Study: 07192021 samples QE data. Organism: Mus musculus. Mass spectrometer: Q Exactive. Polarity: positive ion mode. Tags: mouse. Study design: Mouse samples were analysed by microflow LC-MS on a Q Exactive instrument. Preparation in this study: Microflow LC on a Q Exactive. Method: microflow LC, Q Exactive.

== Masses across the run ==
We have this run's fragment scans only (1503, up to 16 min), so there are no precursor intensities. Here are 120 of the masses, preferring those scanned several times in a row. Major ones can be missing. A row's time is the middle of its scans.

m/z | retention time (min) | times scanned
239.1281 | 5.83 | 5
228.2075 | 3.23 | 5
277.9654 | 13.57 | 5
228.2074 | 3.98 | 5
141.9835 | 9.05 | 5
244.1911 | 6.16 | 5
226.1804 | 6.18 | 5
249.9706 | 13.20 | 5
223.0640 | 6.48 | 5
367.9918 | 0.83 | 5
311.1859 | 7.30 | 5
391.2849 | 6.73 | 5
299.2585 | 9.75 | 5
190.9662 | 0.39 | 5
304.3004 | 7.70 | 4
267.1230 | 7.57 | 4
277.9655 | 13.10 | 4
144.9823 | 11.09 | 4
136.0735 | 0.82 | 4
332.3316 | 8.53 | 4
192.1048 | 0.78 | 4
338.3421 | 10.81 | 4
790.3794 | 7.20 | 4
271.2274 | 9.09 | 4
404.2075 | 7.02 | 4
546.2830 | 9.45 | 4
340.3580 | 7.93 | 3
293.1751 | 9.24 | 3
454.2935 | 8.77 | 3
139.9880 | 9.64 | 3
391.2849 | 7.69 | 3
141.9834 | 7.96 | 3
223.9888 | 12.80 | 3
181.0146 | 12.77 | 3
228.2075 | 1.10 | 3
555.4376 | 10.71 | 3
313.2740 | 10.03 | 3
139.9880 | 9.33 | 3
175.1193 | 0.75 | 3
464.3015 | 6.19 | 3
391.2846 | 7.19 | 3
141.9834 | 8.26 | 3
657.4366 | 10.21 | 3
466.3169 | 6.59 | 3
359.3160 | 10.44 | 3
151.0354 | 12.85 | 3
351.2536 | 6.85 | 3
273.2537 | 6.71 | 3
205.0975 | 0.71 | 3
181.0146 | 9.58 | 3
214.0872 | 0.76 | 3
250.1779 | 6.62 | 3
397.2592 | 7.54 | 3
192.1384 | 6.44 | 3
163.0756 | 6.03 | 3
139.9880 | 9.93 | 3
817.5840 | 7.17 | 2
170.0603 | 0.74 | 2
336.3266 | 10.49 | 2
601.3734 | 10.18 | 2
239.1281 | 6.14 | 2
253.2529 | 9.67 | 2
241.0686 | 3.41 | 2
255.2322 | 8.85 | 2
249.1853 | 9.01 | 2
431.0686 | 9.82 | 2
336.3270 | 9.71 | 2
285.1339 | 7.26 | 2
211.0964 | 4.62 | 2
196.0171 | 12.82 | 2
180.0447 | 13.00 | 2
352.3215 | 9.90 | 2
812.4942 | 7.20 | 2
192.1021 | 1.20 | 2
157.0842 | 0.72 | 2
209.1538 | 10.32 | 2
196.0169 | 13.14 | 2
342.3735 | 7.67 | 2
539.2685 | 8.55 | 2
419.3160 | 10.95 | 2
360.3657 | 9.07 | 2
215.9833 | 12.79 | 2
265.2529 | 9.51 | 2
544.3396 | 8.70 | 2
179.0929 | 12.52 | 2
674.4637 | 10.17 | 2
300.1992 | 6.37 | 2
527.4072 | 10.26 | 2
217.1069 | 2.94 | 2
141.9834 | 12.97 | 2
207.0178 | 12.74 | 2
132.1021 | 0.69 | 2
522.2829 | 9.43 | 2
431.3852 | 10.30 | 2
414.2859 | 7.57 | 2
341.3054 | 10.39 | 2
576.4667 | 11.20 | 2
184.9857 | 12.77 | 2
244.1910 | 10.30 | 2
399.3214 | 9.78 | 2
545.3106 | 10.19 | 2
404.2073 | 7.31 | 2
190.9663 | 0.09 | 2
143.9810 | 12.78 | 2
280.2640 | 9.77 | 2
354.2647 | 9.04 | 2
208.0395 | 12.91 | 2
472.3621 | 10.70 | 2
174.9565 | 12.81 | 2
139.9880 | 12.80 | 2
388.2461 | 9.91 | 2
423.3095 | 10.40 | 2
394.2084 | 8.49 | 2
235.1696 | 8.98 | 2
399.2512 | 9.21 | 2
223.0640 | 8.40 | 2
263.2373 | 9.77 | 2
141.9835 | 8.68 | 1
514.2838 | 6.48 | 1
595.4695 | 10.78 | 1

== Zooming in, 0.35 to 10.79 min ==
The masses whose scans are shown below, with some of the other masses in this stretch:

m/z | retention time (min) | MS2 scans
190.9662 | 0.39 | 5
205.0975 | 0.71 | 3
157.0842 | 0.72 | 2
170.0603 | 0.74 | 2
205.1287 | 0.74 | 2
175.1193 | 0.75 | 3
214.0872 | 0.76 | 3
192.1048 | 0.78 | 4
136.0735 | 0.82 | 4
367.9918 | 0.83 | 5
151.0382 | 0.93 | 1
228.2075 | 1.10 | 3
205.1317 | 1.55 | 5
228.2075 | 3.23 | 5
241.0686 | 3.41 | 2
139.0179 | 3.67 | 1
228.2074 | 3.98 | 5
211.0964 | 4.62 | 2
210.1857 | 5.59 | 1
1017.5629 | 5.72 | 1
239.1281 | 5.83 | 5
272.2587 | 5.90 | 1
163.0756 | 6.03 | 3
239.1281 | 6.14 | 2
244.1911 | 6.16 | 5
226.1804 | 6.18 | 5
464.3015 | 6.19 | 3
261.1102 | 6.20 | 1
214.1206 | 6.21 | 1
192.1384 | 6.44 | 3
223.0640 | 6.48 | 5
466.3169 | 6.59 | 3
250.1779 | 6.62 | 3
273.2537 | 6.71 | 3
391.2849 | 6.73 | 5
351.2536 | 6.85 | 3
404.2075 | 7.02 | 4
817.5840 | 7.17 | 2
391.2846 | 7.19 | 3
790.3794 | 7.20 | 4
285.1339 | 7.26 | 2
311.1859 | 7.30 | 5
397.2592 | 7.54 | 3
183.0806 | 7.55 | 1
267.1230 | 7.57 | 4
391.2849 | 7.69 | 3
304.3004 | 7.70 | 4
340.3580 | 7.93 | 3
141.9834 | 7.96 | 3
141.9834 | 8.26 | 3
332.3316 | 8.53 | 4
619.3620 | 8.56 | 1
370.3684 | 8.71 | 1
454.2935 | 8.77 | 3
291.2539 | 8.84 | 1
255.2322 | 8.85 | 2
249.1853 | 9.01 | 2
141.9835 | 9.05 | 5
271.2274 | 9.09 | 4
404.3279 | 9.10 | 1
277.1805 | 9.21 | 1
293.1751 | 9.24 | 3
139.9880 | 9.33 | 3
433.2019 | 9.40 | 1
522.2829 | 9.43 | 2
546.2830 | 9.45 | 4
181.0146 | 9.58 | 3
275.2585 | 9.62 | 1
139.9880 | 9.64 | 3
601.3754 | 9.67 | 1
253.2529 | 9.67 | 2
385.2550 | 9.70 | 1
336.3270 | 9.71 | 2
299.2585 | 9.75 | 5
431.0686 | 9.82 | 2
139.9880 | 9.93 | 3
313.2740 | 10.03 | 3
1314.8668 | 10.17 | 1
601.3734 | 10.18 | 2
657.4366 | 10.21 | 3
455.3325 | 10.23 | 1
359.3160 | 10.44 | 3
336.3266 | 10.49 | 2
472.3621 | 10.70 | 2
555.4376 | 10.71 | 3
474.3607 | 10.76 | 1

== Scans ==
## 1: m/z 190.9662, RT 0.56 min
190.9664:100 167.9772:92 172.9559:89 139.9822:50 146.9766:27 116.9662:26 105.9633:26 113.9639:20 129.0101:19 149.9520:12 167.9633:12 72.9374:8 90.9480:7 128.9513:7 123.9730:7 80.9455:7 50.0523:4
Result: C7H5Cl2O2+; most likely C7H4Cl2O2 as [M+H]+. No structure assigned.

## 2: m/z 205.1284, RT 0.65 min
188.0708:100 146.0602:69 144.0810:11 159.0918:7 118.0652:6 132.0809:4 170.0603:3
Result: Formula: undetermined. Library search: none.

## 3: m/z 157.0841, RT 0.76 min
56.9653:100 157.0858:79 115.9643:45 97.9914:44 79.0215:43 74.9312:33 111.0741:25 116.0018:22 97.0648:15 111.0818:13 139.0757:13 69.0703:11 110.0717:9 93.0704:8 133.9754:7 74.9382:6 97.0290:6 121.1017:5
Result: Formula: undetermined. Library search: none.

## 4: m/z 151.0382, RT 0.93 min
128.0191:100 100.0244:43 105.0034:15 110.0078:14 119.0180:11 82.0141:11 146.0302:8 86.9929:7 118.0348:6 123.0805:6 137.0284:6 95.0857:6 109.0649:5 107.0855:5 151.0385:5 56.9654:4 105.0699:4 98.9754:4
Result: Formula: undetermined. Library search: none.

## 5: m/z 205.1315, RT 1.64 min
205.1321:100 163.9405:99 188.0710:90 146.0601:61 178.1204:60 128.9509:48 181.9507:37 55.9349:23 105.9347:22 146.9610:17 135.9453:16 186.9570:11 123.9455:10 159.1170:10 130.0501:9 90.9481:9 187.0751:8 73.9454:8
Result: Likely inorganic or metal-containing ion. A better scan would help confirm this.

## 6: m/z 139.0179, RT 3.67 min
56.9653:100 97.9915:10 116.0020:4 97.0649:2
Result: Likely calcium adduct ion: CaC4H7N2O+.

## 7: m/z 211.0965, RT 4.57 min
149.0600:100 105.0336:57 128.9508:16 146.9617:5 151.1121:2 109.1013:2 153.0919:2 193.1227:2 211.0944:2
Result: Tentatively 2-(2-Hydroxyethoxy)ethyl benzoate, O=C(OCCOCCO)c1ccccc1 (C11H14O4, [M+H]+).
Assigned peaks: 105.0336 C7H5O+ (C4H10O3 lost); 149.0600 C9H9O2+ (C2H6O2 lost); 211.0944 C11H15O4+ precursor
Chance of each structure for C11H14O4 [M+H]+: 0.54 2-(2-Hydroxyethoxy)ethyl benzoate, O=C(OCCOCCO)c1ccccc1; 0.46 other

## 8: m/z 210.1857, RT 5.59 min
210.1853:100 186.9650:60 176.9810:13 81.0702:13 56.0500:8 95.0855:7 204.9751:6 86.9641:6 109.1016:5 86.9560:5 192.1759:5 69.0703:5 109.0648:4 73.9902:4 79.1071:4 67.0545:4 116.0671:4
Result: Ion formula probably C13H24NO+. This spectrum alone may not be enough to confirm it.

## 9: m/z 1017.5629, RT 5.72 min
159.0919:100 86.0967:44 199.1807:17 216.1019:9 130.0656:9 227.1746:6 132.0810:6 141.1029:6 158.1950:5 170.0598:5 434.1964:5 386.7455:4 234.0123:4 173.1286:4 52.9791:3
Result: Formula: undetermined. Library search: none.

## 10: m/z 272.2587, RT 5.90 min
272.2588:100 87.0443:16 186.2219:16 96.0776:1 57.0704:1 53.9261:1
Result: Likely 3-carboxypropyl-decyl-dimethylazanium, CCCCCCCCCC[N+](C)(C)CCCC(=O)O or a close isomer (C16H34NO2, [M]+).
Assigned peaks: 87.0443 C4H7O2+ (C12H27N lost); 186.2219 C12H28N+ (C4H6O2 lost); 272.2588 C16H34NO2+ precursor

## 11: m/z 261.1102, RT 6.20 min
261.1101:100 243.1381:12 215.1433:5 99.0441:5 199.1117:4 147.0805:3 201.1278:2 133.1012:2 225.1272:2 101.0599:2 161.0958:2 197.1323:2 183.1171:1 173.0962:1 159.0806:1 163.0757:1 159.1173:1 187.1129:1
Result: Ion formula C13H18NaO4+; adduct and structure open. This ion alone may not settle the call.

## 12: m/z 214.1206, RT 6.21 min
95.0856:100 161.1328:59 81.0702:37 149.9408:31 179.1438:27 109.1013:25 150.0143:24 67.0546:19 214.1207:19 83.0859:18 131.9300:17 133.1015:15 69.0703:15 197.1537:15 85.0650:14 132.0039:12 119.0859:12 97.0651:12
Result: [M+Na]+ of C12H17NO, probably DEET, CCN(CC)C(=O)c1cccc(C)c1. This ion alone may not settle the call.
Assigned peaks: 67.0546 C5H7+ (C7H10NNaO lost); 69.0703 C5H9+ (C7H8NNaO lost); 81.0702 C6H9+ (C6H8NNaO lost); 83.0859 C6H11+ (C6H6NNaO lost); 85.0650 C5H9O+ (C7H8NNa lost); 95.0856 C7H11+ (C5H6NNaO lost); 97.0651 C6H9O+ (C6H8NNa lost); 109.1013 C8H13+ (C4H4NNaO lost); 119.0859 C9H11+ (C3H6NNaO lost); 133.1015 C10H13+ (C2H4NNaO lost); 161.1328 C12H17+ (NNaO lost); 214.1207 C12H17NNaO+ precursor

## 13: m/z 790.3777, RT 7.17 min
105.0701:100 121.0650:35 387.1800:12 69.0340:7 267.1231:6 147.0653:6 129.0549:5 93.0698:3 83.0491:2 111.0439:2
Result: Ion formula probably C44H56NO12+. This ion alone may not settle the call.
Assigned peaks: 69.0340 C4H5O+; 105.0701 C8H9+; 121.0650 C8H9O+; 129.0549 C6H9O3+; 147.0653 C6H11O4+; 267.1231 C14H19O5+; 387.1800 C22H27O6+

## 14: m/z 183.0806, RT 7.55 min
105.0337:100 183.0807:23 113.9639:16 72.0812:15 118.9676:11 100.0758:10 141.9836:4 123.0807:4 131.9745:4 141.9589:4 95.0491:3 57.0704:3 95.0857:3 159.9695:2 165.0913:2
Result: [M+H]+ of C13H10O, probably Benzophenone, O=C(c1ccccc1)c1ccccc1. Likely class: Benzene and substituted derivatives. A better scan would help confirm this.
Assigned peaks: 105.0337 C7H5O+ benzoyl; 183.0807 C13H11O+ precursor
Chance of each structure for C13H10O [M+H]+: 0.88 Benzophenone, O=C(c1ccccc1)c1ccccc1; 0.12 other

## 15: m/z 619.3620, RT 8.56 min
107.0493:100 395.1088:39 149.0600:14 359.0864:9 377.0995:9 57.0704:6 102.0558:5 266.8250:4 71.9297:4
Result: Formula: undetermined. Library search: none.

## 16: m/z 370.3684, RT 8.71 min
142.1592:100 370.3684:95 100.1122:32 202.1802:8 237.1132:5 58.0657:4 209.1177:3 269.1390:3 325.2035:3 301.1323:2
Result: C23H48NO2+; most likely C23H47NO2 as [M+H]+. No structure assigned. A better scan would help confirm this.
Assigned peaks: 100.1122 C6H14N+; 142.1592 C9H20N+; 202.1802 C11H24NO2+ (C12H24 lost); 370.3684 C23H48NO2+ precursor
Chance of each structure for C23H47NO2 [M+H]+: 0.13 CCCCCCCCCCCCOC(=O)CCN(CCCC)CCCC (in silico); 0.87 other

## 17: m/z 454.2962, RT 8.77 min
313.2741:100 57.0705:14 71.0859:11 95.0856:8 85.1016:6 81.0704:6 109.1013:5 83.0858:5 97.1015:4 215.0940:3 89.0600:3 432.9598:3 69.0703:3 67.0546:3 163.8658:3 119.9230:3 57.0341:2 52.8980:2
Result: Ranked ion formulas (unconfirmed): C28H40NO4+ 0.90. If right, neutral C28H39NO4, [M+H]+. Under C28H40NO4+: assigned product ions: 109.1013 C8H13+, 95.0856 C7H11+, 85.1016 C6H13+, 83.0858 C6H11+, 81.0704 C6H9+, 71.0859 C5H11+, 57.0705 C4H9+. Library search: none.

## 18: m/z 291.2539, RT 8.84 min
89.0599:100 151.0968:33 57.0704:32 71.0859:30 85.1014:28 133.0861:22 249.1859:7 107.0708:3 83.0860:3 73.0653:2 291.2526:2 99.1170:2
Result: Likely 2-[2-(2-decoxyethoxy)ethoxy]ethanol, CCCCCCCCCCOCCOCCOCCO or a close isomer (C16H34O4, [M+H]+).
Assigned peaks: 57.0704 C4H9+; 71.0859 C5H11+; 85.1014 C6H13+; 151.0968 C6H15O4+ (C10H20 lost); 291.2526 C16H35O4+ precursor

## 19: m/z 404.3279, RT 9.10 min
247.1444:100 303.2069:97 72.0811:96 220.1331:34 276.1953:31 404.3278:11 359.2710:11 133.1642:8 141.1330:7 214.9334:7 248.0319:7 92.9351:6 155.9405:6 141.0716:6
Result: Mass differences fit C2H7N to 359.2710. Ranked ion formulas (unconfirmed): C24H42N3O2+ 0.90. If right, neutral C24H41N3O2, [M+H]+. Under C24H42N3O2+: peaks explained: 359.2710 C22H35N2O2+, 303.2069 C18H27N2O2+, 276.1953 C17H26NO2+, 247.1444 C14H19N2O2+, 220.1331 C13H18NO2+, 72.0811 C4H10N+. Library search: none.

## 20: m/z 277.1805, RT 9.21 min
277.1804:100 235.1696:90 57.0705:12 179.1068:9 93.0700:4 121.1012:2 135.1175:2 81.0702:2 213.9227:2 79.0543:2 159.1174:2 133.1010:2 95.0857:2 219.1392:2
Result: C17H25O3+; most likely C17H24O3 as [M+H]+. No structure assigned.
Assigned peaks: 57.0705 C4H9+; 93.0700 C7H9+ (C10H16O3 lost); 179.1068 C11H15O2+ (C6H10O lost); 235.1696 C15H23O2+ (C2H2O lost); 277.1804 C17H25O3+ precursor
Chance of each structure for C17H24O3 [M+H]+: 0.38 (2,6-ditert-butyl-4-formylphenyl) acetate, CC(=O)Oc1c(C(C)(C)C)cc(C=O)cc1C(C)(C)C; 0.05 (2,4-ditert-butyl-6-formylphenyl) acetate, CC(=O)Oc1c(C=O)cc(C(C)(C)C)cc1C(C)(C)C; 0.03 (3,6-ditert-butyl-2-formylphenyl) acetate, CC(=O)Oc1c(C(C)(C)C)ccc(C(C)(C)C)c1C=O; 0.03 CC(=O)OC=C1C=C(C(C)(C)C)C(=O)C(C(C)(C)C)=C1; 0.51 other

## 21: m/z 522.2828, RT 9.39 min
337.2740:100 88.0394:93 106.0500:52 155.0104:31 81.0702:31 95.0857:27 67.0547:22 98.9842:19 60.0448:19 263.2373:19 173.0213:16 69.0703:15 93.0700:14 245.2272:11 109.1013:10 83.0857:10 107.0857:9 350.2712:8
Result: A weak lead: LPS 18:2, C24H44NO9P, [M+H]+.
Assigned peaks: 60.0448 C2H6NO+; 67.0547 C5H7+; 69.0703 C5H9+; 81.0702 C6H9+; 83.0857 C6H11+; 88.0394 C3H6NO2+; 93.0700 C7H9+; 95.0857 C7H11+; 98.9842 H4O4P+; 106.0500 C3H8NO3+; 107.0857 C8H11+; 109.1013 C8H13+; 155.0104 C3H8O5P+; 173.0213 C3H10O6P+; 245.2272 C18H29+; 263.2373 C18H31O+; 337.2740 C21H37O3+ (C3H8NO6P lost)

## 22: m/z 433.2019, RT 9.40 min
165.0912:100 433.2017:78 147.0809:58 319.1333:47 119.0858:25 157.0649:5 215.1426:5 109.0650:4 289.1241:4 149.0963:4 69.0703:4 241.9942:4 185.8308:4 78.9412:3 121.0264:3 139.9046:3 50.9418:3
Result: Ranked ion formulas (unconfirmed): C27H29O5+ 0.87. Under C27H29O5+: fragments: 319.1333 C21H19O3+, 215.1426 C15H19O+, 165.0912 C10H13O2+, 157.0649 C11H9O+, 149.0963 C10H13O+, 147.0809 C10H11O+, 119.0858 C9H11+, 109.0650 C7H9O+. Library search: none.

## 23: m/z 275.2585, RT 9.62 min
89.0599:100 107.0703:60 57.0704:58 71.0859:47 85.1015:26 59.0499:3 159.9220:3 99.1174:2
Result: Likely 2-(2-dodecoxyethoxy)ethanol, CCCCCCCCCCCCOCCOCCO or a close isomer (C16H34O3, [M+H]+). Likely class: Organooxygen compounds.
Assigned peaks: 57.0704 C4H9+; 71.0859 C5H11+; 85.1015 C6H13+ (C10H22O3 lost); 107.0703 C4H11O3+ (C12H24 lost)

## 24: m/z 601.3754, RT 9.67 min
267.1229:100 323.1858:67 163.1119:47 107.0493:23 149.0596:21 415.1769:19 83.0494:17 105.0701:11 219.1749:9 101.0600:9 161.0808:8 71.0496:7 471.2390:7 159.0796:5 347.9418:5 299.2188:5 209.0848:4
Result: Ion formula probably C35H53O8+.
Assigned peaks: 71.0496 C4H7O+; 83.0494 C5H7O+; 101.0600 C5H9O2+; 105.0701 C8H9+; 107.0493 C7H7O+; 149.0596 C9H9O2+; 161.0808 C7H13O4+; 163.1119 C11H15O+; 219.1749 C15H23O+; 267.1229 C14H19O5+; 323.1858 C18H27O5+; 415.1769 C23H27O7+ (C12H26O lost); 471.2390 C27H35O7+ (C8H18O lost)
Chance of each structure for C35H52O8 [M+H]+: 0.16 CC(C)(C)c1cc(CCC(=O)OCC(CO)(CO)COC(=O)CCc2cc(C(C)(C)C)c(O)c(C(C)(C)C)c2)ccc1O (in silico); 0.84 other

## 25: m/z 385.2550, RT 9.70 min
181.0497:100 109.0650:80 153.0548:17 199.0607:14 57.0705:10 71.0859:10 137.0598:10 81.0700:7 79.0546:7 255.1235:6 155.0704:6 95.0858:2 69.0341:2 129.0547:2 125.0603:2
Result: Formula: undetermined. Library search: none.

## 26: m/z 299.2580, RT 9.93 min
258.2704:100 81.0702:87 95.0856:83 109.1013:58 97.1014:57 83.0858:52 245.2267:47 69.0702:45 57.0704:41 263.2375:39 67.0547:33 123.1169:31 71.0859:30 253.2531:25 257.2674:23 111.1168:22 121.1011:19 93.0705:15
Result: Ion formula C18H35O3+; adduct and structure open. Likely class: Fatty Acyls.
Assigned peaks: 57.0704 C4H9+; 67.0547 C5H7+; 69.0702 C5H9+; 71.0859 C5H11+; 81.0702 C6H9+; 83.0858 C6H11+; 93.0705 C7H9+; 95.0856 C7H11+; 97.1014 C7H13+; 109.1013 C8H13+ (C10H22O3 lost); 111.1168 C8H15+ (C10H20O3 lost); 121.1011 C9H13+; 123.1169 C9H15+ (C9H20O3 lost); 245.2267 C18H29+ (3 H2O lost); 253.2531 C17H33O+ (CH2O2 lost); 263.2375 C18H31O+ (2 H2O lost)

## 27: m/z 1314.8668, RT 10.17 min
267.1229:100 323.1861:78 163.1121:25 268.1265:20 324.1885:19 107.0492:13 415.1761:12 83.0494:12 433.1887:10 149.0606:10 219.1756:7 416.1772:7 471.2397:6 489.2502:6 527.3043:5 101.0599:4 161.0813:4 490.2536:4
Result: Formula: undetermined. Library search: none.

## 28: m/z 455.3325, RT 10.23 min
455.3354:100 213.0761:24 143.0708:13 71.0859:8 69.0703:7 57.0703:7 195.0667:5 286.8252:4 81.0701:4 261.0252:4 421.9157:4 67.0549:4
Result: Formula: undetermined. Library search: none.

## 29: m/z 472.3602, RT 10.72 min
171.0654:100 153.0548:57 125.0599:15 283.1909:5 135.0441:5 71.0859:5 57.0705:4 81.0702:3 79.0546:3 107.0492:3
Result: Formula: undetermined. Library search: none.

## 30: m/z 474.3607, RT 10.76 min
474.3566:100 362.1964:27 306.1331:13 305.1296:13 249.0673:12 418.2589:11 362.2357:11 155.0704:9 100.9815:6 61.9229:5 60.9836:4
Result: Ion formula probably C26H50NO6+. The selected precursor is its M+2 isotope peak.

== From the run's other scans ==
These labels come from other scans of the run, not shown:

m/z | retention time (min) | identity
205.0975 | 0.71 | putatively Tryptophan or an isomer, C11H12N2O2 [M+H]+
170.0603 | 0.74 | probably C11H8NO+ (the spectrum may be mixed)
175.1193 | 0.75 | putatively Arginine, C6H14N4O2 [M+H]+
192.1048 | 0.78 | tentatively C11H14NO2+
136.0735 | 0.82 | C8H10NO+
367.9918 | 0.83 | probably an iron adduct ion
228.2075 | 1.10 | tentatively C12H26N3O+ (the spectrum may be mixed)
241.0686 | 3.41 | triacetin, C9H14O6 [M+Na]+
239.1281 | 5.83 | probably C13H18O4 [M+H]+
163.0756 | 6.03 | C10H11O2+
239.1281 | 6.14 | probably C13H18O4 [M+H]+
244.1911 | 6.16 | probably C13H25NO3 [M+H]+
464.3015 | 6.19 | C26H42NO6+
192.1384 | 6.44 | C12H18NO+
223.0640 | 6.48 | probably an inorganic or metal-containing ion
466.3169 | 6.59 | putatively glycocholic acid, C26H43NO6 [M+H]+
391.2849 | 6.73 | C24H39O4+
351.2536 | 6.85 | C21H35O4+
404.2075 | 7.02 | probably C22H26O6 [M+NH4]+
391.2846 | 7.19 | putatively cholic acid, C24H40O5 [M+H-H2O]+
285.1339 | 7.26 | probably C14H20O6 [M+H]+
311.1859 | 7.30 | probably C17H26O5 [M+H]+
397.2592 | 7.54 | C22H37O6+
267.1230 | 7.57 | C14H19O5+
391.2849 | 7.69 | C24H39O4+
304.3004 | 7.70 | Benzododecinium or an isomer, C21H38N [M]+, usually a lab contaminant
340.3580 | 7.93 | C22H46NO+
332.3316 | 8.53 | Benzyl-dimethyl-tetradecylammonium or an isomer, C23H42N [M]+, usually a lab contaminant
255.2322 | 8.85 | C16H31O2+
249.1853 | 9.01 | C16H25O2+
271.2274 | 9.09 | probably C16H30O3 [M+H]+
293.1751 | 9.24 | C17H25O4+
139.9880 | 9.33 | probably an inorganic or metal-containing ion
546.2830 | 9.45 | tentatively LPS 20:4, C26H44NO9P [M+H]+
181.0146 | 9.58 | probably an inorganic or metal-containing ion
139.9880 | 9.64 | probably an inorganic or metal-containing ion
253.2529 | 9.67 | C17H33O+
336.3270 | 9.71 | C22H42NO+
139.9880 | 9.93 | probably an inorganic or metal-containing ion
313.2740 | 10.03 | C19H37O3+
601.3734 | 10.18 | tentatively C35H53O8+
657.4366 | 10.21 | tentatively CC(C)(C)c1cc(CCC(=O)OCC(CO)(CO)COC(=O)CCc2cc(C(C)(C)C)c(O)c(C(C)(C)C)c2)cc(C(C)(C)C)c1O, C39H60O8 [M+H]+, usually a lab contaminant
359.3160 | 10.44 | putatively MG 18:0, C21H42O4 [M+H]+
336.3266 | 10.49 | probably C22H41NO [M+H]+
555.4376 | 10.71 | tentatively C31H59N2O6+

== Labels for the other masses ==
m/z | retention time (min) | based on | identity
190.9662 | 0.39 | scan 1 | probably C7H4Cl2O2 [M+H]+
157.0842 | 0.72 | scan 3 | no label
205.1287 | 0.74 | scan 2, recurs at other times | no label (perhaps background, or a peak's tail)
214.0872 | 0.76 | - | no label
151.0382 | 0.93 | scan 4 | no label
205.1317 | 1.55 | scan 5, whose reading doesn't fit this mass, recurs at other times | no label (perhaps background, or a peak's tail)
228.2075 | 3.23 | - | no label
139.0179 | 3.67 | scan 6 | probably a calcium adduct ion
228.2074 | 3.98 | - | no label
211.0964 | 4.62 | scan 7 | tentatively 2-(2-Hydroxyethoxy)ethyl benzoate, C11H14O4 [M+H]+, usually a lab contaminant
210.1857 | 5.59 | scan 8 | tentatively C13H24NO+
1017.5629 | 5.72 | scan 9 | no label
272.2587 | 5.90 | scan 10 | likely 3-carboxypropyl-decyl-dimethylazanium or an isomer, C16H34NO2 [M]+, usually a lab contaminant
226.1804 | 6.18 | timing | probably [M+H-H2O]+ of the molecule that gives 244.1911 (C13H25NO3)
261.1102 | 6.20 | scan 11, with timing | probably [M+Na]+ of the molecule that gives 239.1281 (C13H18O4)
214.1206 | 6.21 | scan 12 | likely DEET, C12H17NO [M+Na]+
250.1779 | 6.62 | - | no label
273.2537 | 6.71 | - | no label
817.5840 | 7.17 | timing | probably [2M+H]+ of the molecule that gives 391.2846 (putatively cholic acid)
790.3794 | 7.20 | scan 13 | tentatively C44H56NO12+
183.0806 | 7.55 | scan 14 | likely Benzophenone, C13H10O [M+H]+, usually a lab contaminant
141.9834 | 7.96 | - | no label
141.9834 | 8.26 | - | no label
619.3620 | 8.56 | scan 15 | no label
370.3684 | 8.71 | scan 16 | probably C23H47NO2 [M+H]+
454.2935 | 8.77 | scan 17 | no label
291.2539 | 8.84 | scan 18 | likely 2-[2-(2-decoxyethoxy)ethoxy]ethanol or an isomer, C16H34O4 [M+H]+, usually a lab contaminant
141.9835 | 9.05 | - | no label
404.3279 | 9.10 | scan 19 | no label
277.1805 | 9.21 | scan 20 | probably C17H24O3 [M+H]+
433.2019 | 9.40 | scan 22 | no label
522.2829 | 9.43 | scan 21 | tentatively LPS 18:2, C24H44NO9P [M+H]+
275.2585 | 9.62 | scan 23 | likely 2-(2-dodecoxyethoxy)ethanol or an isomer, C16H34O3 [M+H]+, usually a lab contaminant
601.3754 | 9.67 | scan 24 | tentatively C35H53O8+
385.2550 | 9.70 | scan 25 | no label
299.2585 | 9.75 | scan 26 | C18H35O3+
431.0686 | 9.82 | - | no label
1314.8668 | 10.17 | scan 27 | no label
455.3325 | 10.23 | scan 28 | no label
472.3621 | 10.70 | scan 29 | no label
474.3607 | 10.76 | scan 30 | perhaps an isotope peak of C26H50NO6+

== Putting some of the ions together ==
- At 6.14 min, 2 masses probably come from one molecule, C13H18O4: 239.1281 [M+H]+ and 261.1102 [M+Na]+.
- At 6.16 min, 2 masses probably come from one molecule, C13H25NO3: 244.1911 [M+H]+ and 226.1804 [M+H-H2O]+.
- At 7.19 min, 2 masses probably come from one molecule, putatively cholic acid (C24H40O5): 391.2846 [M+H-H2O]+ and 817.5840 [2M+H]+.